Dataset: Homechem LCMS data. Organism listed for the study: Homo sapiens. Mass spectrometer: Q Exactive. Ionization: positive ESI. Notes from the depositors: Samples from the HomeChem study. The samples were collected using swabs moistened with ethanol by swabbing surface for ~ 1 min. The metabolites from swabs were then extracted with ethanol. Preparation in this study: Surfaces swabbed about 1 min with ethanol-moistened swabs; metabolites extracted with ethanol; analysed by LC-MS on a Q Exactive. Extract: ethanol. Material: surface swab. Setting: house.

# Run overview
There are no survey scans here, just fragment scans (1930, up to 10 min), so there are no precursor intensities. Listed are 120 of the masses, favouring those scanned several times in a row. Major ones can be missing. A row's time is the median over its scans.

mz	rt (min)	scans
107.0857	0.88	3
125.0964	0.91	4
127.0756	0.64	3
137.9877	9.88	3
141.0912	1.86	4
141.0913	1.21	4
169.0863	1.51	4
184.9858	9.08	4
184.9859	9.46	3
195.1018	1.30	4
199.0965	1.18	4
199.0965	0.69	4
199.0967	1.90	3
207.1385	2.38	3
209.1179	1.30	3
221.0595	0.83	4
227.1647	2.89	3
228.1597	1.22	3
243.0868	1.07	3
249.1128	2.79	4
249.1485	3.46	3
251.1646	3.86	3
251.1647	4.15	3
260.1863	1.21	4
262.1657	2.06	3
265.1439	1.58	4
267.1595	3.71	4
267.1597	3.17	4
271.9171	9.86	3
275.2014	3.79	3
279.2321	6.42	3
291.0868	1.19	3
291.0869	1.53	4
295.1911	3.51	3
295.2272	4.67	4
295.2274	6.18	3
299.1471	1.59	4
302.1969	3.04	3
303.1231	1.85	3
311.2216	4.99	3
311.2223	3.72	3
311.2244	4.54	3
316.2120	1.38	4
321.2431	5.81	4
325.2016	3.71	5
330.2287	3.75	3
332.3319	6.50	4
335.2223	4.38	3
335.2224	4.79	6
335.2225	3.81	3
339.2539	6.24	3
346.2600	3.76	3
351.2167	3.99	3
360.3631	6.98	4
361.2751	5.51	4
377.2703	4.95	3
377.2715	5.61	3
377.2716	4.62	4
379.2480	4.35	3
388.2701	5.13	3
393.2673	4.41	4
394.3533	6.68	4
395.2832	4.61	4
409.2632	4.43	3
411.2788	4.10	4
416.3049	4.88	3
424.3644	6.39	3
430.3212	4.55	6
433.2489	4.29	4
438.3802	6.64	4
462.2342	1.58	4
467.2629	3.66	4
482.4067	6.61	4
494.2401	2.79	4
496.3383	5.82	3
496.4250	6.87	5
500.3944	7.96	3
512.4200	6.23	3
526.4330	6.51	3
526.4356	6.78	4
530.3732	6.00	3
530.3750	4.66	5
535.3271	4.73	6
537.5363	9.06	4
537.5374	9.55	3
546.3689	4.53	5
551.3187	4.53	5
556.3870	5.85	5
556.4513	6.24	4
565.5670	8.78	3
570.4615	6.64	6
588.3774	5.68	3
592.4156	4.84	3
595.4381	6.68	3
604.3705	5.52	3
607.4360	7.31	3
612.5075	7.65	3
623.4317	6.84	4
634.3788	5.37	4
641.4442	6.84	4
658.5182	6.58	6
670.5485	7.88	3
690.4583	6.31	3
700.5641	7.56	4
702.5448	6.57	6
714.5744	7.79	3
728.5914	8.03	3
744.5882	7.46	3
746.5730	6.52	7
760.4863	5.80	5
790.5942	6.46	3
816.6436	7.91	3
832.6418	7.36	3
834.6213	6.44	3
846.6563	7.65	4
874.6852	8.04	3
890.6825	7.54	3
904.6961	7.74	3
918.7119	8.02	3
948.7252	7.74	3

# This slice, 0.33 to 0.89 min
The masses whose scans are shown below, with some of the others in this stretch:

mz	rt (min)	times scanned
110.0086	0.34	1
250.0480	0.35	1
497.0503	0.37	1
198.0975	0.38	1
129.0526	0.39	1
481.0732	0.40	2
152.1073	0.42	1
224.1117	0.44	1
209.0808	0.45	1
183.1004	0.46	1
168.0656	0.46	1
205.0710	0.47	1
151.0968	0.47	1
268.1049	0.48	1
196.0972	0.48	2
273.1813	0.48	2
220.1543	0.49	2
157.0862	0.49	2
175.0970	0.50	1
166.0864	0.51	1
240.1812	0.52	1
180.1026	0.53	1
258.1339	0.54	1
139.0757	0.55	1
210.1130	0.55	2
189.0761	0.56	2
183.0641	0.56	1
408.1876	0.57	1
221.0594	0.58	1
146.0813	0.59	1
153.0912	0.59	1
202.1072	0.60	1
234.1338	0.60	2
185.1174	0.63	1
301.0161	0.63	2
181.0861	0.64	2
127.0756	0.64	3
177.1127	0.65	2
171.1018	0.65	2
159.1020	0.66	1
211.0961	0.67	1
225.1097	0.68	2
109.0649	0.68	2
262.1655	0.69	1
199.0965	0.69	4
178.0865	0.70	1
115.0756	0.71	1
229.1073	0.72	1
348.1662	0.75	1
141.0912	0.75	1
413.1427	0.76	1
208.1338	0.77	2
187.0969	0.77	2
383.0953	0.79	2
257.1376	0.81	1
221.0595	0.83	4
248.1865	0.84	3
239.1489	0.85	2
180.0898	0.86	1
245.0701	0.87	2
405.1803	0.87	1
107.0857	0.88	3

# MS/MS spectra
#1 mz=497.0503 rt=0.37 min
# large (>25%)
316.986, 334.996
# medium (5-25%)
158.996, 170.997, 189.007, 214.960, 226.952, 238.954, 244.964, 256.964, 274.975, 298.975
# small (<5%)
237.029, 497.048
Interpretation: Reads as iron adduct ion (FeC18H21N2O11+). Confidence 0.63.

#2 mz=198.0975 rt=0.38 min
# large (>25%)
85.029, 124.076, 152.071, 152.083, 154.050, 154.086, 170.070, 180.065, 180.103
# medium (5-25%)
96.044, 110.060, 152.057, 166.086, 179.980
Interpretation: Best ion formula, uncertain: C6H16NO6+. A better scan would help confirm this.

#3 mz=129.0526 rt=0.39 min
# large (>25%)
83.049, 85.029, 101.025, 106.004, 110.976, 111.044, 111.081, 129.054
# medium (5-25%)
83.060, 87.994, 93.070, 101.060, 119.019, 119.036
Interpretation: Small ions: 85.029 C4H5O2+, 83.060 C4H7N2+. Formula: undetermined. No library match.

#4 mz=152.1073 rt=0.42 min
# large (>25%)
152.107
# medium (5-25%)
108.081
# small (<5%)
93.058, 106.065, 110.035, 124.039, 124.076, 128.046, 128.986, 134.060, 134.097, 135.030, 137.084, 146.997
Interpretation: C9H14NO+; most likely C9H13NO as [M+H]+. No structure assigned. Confidence 0.86.
Fragment ions:
- 106.065: C7H8N+ (C2H6O lost)
- 108.081: C7H10N+ (C2H4O lost)
- 124.076: C7H10NO+ (C2H4 lost)
- 134.097: C9H12N+ (H2O lost)
- 152.107: precursor

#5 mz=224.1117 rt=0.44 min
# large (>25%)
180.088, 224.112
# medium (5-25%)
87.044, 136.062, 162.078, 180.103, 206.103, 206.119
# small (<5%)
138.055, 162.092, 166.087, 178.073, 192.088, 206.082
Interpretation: Small ions: 87.044 C4H7O2+. Formula: undetermined. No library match.

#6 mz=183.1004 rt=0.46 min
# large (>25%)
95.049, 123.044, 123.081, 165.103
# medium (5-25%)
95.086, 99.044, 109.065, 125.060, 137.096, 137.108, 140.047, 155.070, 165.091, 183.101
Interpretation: C10H15O3+; most likely C10H14O3 as [M+H]+. No structure assigned. Confidence 0.81.
Fragment ions:
- 95.049: C6H7O+ (C4H8O2 lost)
- 95.086: C7H11+ (C3H4O3 lost)
- 99.044: C5H7O2+ (C5H8O lost)
- 109.065: C7H9O+ (C3H6O2 lost)
- 123.044: C7H7O2+ (C3H8O lost)
- 125.060: C7H9O2+ (C3H6O lost)
- 137.096: C9H13O+ (CH2O2 lost)
- 140.047: C7H8O3+•
- 155.070: C8H11O3+ (C2H4 lost)
- 165.091: C10H13O2+ (H2O lost)
- 183.101: precursor

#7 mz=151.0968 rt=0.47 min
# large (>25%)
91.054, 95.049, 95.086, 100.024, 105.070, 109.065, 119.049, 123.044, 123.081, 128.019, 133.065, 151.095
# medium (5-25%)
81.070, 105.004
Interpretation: Best ion formula, uncertain: C6H15O4+. Much of the strong signal is not assigned to this ion.

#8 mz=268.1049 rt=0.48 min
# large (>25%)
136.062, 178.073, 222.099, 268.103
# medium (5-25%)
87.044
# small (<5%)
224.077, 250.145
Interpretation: [M+H]+ of C10H13N5O4; best candidate, uncertain: Adenosine, Nc1ncnc2c1ncn2C1OC(CO)C(O)C1O. Confidence 0.68. Class: Imidazopyrimidines.
Candidates for C10H13N5O4 [M+H]+, with the chance of each:
- Adenosine, Nc1ncnc2c1ncn2C1OC(CO)C(O)C1O (68%)
- something else (32%)
Fragment ions:
- 87.044: C4H7O2+
- 136.062: C5H6N5+
- 178.073: C7H8N5O+ (C3H6O3 lost)
- 222.099: C9H12N5O2+ (CH2O2 lost)
- 224.077: C8H10N5O3+ (C2H4O lost)
- 268.103: precursor

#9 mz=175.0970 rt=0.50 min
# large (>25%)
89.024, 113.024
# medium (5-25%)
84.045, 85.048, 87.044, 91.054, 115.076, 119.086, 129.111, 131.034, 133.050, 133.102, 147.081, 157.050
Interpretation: C8H15O4+; most likely C8H14O4 as [M+H]+. No structure assigned. Confidence 0.89.
Fragment ions:
- 87.044: C4H7O2+ (C4H8O2 lost)
- 89.024: C3H5O3+ (C5H10O lost)
- 91.054: C7H7+
- 113.024: C5H5O3+
- 115.076: C6H11O2+ (C2H4O2 lost)
- 131.034: C5H7O4+ (C3H8 lost)
- 133.050: C5H9O4+ (C3H6 lost)

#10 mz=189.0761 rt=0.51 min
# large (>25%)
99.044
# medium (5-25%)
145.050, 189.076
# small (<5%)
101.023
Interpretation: Best ion formula, uncertain: C8H13O5+. Confidence 0.76.
Fragment ions:
- 99.044: C5H7O2+ (C3H6O3 lost)
- 101.023: C4H5O3+ (C4H8O2 lost)
- 145.050: C6H9O4+ (C2H4O lost)
- 189.076: precursor

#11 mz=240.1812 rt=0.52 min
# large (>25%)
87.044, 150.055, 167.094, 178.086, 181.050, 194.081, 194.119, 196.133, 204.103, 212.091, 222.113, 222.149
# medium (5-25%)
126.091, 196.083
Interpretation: The ion is C10H26NO5+. A better scan would help confirm this.

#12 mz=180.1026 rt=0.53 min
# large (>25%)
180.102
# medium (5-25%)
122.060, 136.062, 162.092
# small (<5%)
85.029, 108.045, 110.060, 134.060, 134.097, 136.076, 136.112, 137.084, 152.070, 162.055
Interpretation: C10H14NO2+; most likely C10H13NO2 as [M+H]+. No structure assigned. Confidence 0.76.
Candidates for C10H13NO2 [M+H]+, with the chance of each:
- Maltoxazine, O=C1CCC2=C1N1CCCC1OC2 (6%)
- CC(O)=C1CC(=O)C2=C1CCCN2 (4%)
- something else (90%)
Fragment ions:
- 85.029: C4H5O2+ (C6H9N lost)
- 108.045: C6H6NO+ (C4H8O lost)
- 110.060: C6H8NO+ (C4H6O lost)
- 122.060: C7H8NO+ (C3H6O lost)
- 134.060: C8H8NO+ (C2H6O lost)
- 134.097: C9H12N+ (CH2O2 lost)
- 136.076: C8H10NO+ (C2H4O lost)
- 136.112: C9H14N+ (CO2 lost)
- 137.084: C8H11NO+•
- 152.070: C8H10NO2+ (C2H4 lost)
- 162.092: C10H12NO+ (H2O lost)
- 180.102: precursor

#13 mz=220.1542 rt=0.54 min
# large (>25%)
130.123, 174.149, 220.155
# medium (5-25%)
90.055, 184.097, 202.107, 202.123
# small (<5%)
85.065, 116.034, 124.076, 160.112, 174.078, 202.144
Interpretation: C10H22NO4+; most likely C10H21NO4 as [M+H]+. No structure assigned. Confidence 0.85. Class: Carboxylic acids and derivatives.
Candidates for C10H21NO4 [M+H]+, with the chance of each:
- CC(C)CC(C(=O)O)N(CCO)CCO (in silico) (13%)
- CCC(C)C(C(=O)O)N(CCO)CCO (in silico) (4%)
- something else (83%)
Fragment ions:
- 90.055: C3H8NO2+
- 124.076: C7H10NO+
- 130.123: C7H16NO+ (C3H6O3 lost)
- 174.149: C9H20NO2+ (CH2O2 lost)
- 202.144: C10H20NO3+ (H2O lost)
- 220.155: precursor

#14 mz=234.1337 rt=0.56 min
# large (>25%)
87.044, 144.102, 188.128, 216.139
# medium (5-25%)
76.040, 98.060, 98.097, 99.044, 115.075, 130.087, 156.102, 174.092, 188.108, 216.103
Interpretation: C10H20NO5+; most likely C10H19NO5 as [M+H]+. No structure assigned. A better scan would help confirm this. Confidence 0.77.
Candidates for C10H19NO5 [M+H]+, with the chance of each:
- Hopantenic acid, CC(C)(CO)C(O)C(=O)NCCCC(=O)O (9%)
- CC(O)C(NC(=O)CCCCCO)C(=O)O (in silico) (5%)
- something else (86%)
Fragment ions:
- 76.040: C2H6NO2+
- 87.044: C4H7O2+
- 98.060: C5H8NO+
- 98.097: C6H12N+
- 99.044: C5H7O2+
- 115.075: C6H11O2+
- 130.087: C6H12NO2+
- 144.102: C7H14NO2+ (C3H6O3 lost)
- 156.102: C8H14NO2+ (C2H6O3 lost)
- 188.128: C9H18NO3+ (CH2O2 lost)

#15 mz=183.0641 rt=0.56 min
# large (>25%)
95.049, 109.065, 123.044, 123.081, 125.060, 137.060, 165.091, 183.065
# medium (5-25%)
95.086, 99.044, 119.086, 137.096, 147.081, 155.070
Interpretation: Small ions: 95.086 C7H11+. Formula: undetermined. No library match.

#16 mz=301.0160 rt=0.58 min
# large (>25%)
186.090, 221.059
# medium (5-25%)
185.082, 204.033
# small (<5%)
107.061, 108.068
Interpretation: Neutral losses: SO3 to 221.059. Candidate ion formulas, none certain: C10H10ClN4O3S+ 0.33. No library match.

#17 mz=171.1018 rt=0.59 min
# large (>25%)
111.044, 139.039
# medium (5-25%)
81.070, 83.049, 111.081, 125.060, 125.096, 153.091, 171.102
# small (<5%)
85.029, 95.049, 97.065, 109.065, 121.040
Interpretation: C9H15O3+; most likely C9H14O3 as [M+H]+. No structure assigned. Confidence 0.81.
Fragment ions:
- 81.070: C6H9+ (C3H6O3 lost)
- 83.049: C5H7O+ (C4H8O2 lost)
- 85.029: C4H5O2+ (C5H10O lost)
- 95.049: C6H7O+ (C3H8O2 lost)
- 97.065: C6H9O+ (C3H6O2 lost)
- 109.065: C7H9O+ (C2H6O2 lost)
- 111.044: C6H7O2+ (C3H8O lost)
- 111.081: C7H11O+ (C2H4O2 lost)
- 125.060: C7H9O2+ (C2H6O lost)
- 153.091: C9H13O2+ (H2O lost)
- 171.102: precursor

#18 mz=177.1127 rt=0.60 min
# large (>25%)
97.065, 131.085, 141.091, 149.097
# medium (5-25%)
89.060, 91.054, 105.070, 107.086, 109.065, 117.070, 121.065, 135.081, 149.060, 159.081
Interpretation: Neutral losses: 2 H2O to 141.091. Small ions: 89.060 C4H9O2+. Formula: undetermined. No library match.

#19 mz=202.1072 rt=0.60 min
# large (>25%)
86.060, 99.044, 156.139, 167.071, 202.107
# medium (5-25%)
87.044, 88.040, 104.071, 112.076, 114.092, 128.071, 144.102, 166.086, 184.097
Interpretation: Best ion formula, uncertain: C9H16NO4+. Confidence 0.56.
Candidates for C9H15NO4 [M+H]+, with the chance of each:
- 4-(4-oxopentanoylamino)butanoic acid, CC(=O)CCC(=O)NCCCC(=O)O (38%)
- something else (62%)
Fragment ions:
- 86.060: C4H8NO+
- 87.044: C4H7O2+
- 88.040: C3H6NO2+
- 99.044: C5H7O2+
- 104.071: C4H10NO2+ (C5H6O2 lost)
- 112.076: C6H10NO+ (C3H6O3 lost)
- 114.092: C6H12NO+ (C3H4O3 lost)
- 128.071: C6H10NO2+ (C3H6O2 lost)
- 144.102: C7H14NO2+ (C2H2O2 lost)
- 166.086: C9H12NO2+ (2 H2O lost)
- 167.071: C9H11O3+ (H2O + NH3 lost)
- 184.097: C9H14NO3+ (H2O lost)
- 202.107: precursor

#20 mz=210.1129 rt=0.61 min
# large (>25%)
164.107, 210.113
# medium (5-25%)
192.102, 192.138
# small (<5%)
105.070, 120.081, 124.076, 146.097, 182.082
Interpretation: [M+H]+ of C11H15NO3; best candidate, uncertain: 2-(2-hydroxyethylamino)-3-phenylpropanoic acid, O=C(O)C(Cc1ccccc1)NCCO. Confidence 0.67. Class: Carboxylic acids and derivatives.
Candidates for C11H15NO3 [M+H]+, with the chance of each:
- 2-(2-hydroxyethylamino)-3-phenylpropanoic acid, O=C(O)C(Cc1ccccc1)NCCO (67%)
- something else (33%)
Fragment ions:
- 146.097: C10H12N+ (CH2O2 + H2O lost)
- 164.107: C10H14NO+ (CH2O2 lost)
- 192.102: C11H14NO2+ (H2O lost)
- 210.113: precursor

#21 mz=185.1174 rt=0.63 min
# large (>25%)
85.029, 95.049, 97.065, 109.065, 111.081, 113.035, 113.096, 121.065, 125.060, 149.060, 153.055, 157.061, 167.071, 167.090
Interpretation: C10H17O3+; most likely C10H16O3 as [M+H]+. No structure assigned. Confidence 0.90.
Fragment ions:
- 85.029: C4H5O2+
- 95.049: C6H7O+ (C4H10O2 lost)
- 97.065: C6H9O+ (C4H8O2 lost)
- 109.065: C7H9O+ (C3H8O2 lost)
- 111.081: C7H11O+ (C3H6O2 lost)
- 113.096: C7H13O+ (C3H4O2 lost)
- 121.065: C8H9O+
- 125.060: C7H9O2+ (C3H8O lost)

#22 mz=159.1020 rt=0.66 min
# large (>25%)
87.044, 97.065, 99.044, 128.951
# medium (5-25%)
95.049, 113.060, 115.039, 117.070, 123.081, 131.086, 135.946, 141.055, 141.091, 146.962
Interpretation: C8H15O3+; most likely C8H14O3 as [M+H]+. No structure assigned. Confidence 0.87.
Fragment ions:
- 87.044: C4H7O2+ (C4H8O lost)
- 95.049: C6H7O+
- 97.065: C6H9O+ (C2H6O2 lost)
- 99.044: C5H7O2+ (C3H8O lost)
- 113.060: C6H9O2+ (C2H6O lost)
- 115.039: C5H7O3+ (C3H8 lost)
- 141.091: C8H13O2+ (H2O lost)

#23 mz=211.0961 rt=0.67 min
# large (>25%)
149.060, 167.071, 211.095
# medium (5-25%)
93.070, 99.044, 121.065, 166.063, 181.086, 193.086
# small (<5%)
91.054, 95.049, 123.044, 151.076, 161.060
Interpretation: Best ion formula, uncertain: C11H15O4+. A better scan would help confirm this. Confidence 0.82.
Fragment ions:
- 91.054: C7H7+
- 93.070: C7H9+
- 95.049: C6H7O+
- 99.044: C5H7O2+
- 121.065: C8H9O+ (C3H6O3 lost)
- 123.044: C7H7O2+ (C4H8O2 lost)
- 149.060: C9H9O2+ (C2H6O2 lost)
- 151.076: C9H11O2+ (C2H4O2 lost)
- 161.060: C10H9O2+
- 167.071: C9H11O3+ (C2H4O lost)
- 181.086: C10H13O3+ (CH2O lost)
- 193.086: C11H13O3+ (H2O lost)
- 211.095: precursor

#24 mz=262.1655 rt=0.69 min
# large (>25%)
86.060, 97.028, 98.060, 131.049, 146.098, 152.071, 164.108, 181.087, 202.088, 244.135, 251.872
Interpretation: Best ion formula, uncertain: C12H24NO5+. A better scan would help confirm this. Confidence 0.80.
Fragment ions:
- 86.060: C4H8NO+
- 98.060: C5H8NO+
- 131.049: C9H7O+
- 146.098: C10H12N+
- 164.108: C10H14NO+
- 181.087: C10H13O3+

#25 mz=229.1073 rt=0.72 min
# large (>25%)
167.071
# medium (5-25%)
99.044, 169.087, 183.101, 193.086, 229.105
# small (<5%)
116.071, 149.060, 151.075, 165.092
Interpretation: C11H17O5+; most likely C11H16O5 as [M+H]+. No structure assigned. A better scan would help confirm this. Confidence 0.90.
Candidates for C11H16O5 [M+H]+, with the chance of each:
- 3-(4-hydroxy-3,5-dimethoxyphenyl)propane-1,2-diol, COc1cc(CC(O)CO)cc(OC)c1O (40%)
- chlamydospordiol, COc1cc(=O)oc(C(C)C(C)O)c1CO (3%)
- something else (57%)
Fragment ions:
- 99.044: C5H7O2+
- 149.060: C9H9O2+
- 167.071: C9H11O3+ (C2H6O2 lost)
- 169.087: C9H13O3+ (C2H4O2 lost)
- 183.101: C10H15O3+ (CH2O2 lost)
- 193.086: C11H13O3+ (2 H2O lost)
- 229.105: precursor

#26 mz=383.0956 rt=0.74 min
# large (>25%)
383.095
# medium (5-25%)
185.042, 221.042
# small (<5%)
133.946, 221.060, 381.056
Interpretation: C15H20NaO10+; most likely C15H20O10 as [M+Na]+. No structure assigned. Confidence 0.77.
Candidates for C15H20O10 [M+Na]+, with the chance of each:
- Benzoic acid + 1O, 2MeO, O-Hex, COc1cc(C(=O)OC2OC(CO)C(O)C(O)C2O)cc(OC)c1O (7%)
- COc1cc(C(=O)OC2OC(CO)C(O)C(O)C2O)cc(O)c1OC (7%)
- Glucosyringic acid, COc1cc(C(=O)O)cc(OC)c1OC1OC(CO)C(O)C(O)C1O (7%)
- COc1cc(C(=O)O)c(OC)cc1OC1OC(CO)C(O)C(O)C1O (in silico) (5%)
- something else (74%)
Fragment ions:
- 185.042: C6H10NaO5+
- 221.042: C9H10NaO5+
- 383.095: precursor

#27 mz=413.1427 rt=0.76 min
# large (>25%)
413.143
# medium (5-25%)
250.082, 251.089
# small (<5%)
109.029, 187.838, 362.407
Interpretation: C17H26NaO10+; most likely C17H26O10 as [M+Na]+. No structure assigned. Confidence 0.85.
Candidates for C17H26O10 [M+Na]+, with the chance of each:
- CCC(O)c1cc(OC)c(OC2OC(CO)C(O)C(O)C2O)c(OC)c1O (in silico) (5%)
- COc1cc(CC(O)CO)cc(OC)c1OC1OC(CO)C(O)C(O)C1O (5%)
- something else (90%)
Fragment ions:
- 109.029: C6H5O2+
- 250.082: C11H15NaO5+•
- 251.089: C11H16NaO5+
- 413.143: precursor

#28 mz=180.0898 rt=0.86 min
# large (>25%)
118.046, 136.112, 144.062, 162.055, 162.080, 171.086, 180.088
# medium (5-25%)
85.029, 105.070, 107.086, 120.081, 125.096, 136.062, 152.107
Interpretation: Neutral losses: H2O to 162.080. Small ions: 120.081 C8H10N+, 107.086 C8H11+, 105.070 C8H9+. Possible markers: 120.081 (phenylalanine immonium). Formula: undetermined. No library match.

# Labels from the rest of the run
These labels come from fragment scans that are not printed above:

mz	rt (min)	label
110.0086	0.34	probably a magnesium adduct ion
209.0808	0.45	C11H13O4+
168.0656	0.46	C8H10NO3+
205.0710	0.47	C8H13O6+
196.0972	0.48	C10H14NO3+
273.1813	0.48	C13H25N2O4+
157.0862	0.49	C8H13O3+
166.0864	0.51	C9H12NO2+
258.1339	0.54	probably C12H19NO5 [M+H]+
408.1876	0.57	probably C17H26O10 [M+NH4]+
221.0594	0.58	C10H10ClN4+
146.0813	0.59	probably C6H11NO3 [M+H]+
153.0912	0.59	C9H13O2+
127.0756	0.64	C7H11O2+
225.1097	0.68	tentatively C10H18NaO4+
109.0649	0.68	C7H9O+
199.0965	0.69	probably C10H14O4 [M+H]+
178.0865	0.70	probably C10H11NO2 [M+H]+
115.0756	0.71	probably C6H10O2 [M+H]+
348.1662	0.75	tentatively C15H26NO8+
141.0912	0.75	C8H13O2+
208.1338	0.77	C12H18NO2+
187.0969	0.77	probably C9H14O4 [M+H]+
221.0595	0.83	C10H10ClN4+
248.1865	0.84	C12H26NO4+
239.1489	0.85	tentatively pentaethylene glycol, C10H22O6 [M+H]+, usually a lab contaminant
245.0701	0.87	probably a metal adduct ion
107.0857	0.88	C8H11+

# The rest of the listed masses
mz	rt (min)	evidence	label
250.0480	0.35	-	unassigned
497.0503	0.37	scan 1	probably an iron adduct ion
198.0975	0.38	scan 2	tentatively C6H16NO6+
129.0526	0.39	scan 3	unassigned
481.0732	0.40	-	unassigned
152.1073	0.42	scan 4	probably C9H13NO [M+H]+
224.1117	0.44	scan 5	unassigned
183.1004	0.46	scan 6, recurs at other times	probably C10H14O3 [M+H]+ (perhaps background, or a peak's tail)
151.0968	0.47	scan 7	tentatively C6H15O4+ (the spectrum may be mixed)
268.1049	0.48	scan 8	tentatively Adenosine, C10H13N5O4 [M+H]+
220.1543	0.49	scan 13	probably C10H21NO4 [M+H]+
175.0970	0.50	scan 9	probably C8H14O4 [M+H]+
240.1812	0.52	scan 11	probably C10H26NO5+
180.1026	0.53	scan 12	probably C10H13NO2 [M+H]+
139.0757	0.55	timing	probably [M+H-2H2O]+ of the molecule that gives 175.0970 (C8H14O4)
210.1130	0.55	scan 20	tentatively 2-(2-hydroxyethylamino)-3-phenylpropanoic acid, C11H15NO3 [M+H]+
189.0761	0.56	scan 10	tentatively C8H13O5+
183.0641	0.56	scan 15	unassigned
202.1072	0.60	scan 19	tentatively C9H16NO4+
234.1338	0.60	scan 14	probably C10H19NO5 [M+H]+
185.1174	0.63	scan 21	probably C10H16O3 [M+H]+
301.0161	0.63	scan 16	unassigned
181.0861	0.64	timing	probably [M+H-H2O]+ of the molecule that gives 199.0965 (C10H14O4)
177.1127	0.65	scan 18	unassigned
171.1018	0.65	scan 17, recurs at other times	probably C9H14O3 [M+H]+ (perhaps background, or a peak's tail)
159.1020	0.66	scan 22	probably C8H14O3 [M+H]+
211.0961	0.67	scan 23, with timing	probably [M+H-H2O]+ of the molecule that gives 229.1073 (C11H16O5)
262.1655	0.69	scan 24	tentatively C12H24NO5+
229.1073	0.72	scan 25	probably C11H16O5 [M+H]+
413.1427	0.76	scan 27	probably C17H26O10 [M+Na]+
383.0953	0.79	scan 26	probably C15H20O10 [M+Na]+
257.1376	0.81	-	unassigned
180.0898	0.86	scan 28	unassigned
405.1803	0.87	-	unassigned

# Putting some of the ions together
- At 0.50 min, 2 masses probably come from one molecule, C8H14O4: 175.0970 [M+H]+ and 139.0757 [M+H-2H2O]+.
- At 0.69 min, 2 masses probably come from one molecule, C10H14O4: 199.0965 [M+H]+ and 181.0861 [M+H-H2O]+.
- At 0.72 min, 2 masses probably come from one molecule, C11H16O5: 229.1073 [M+H]+ and 211.0961 [M+H-H2O]+.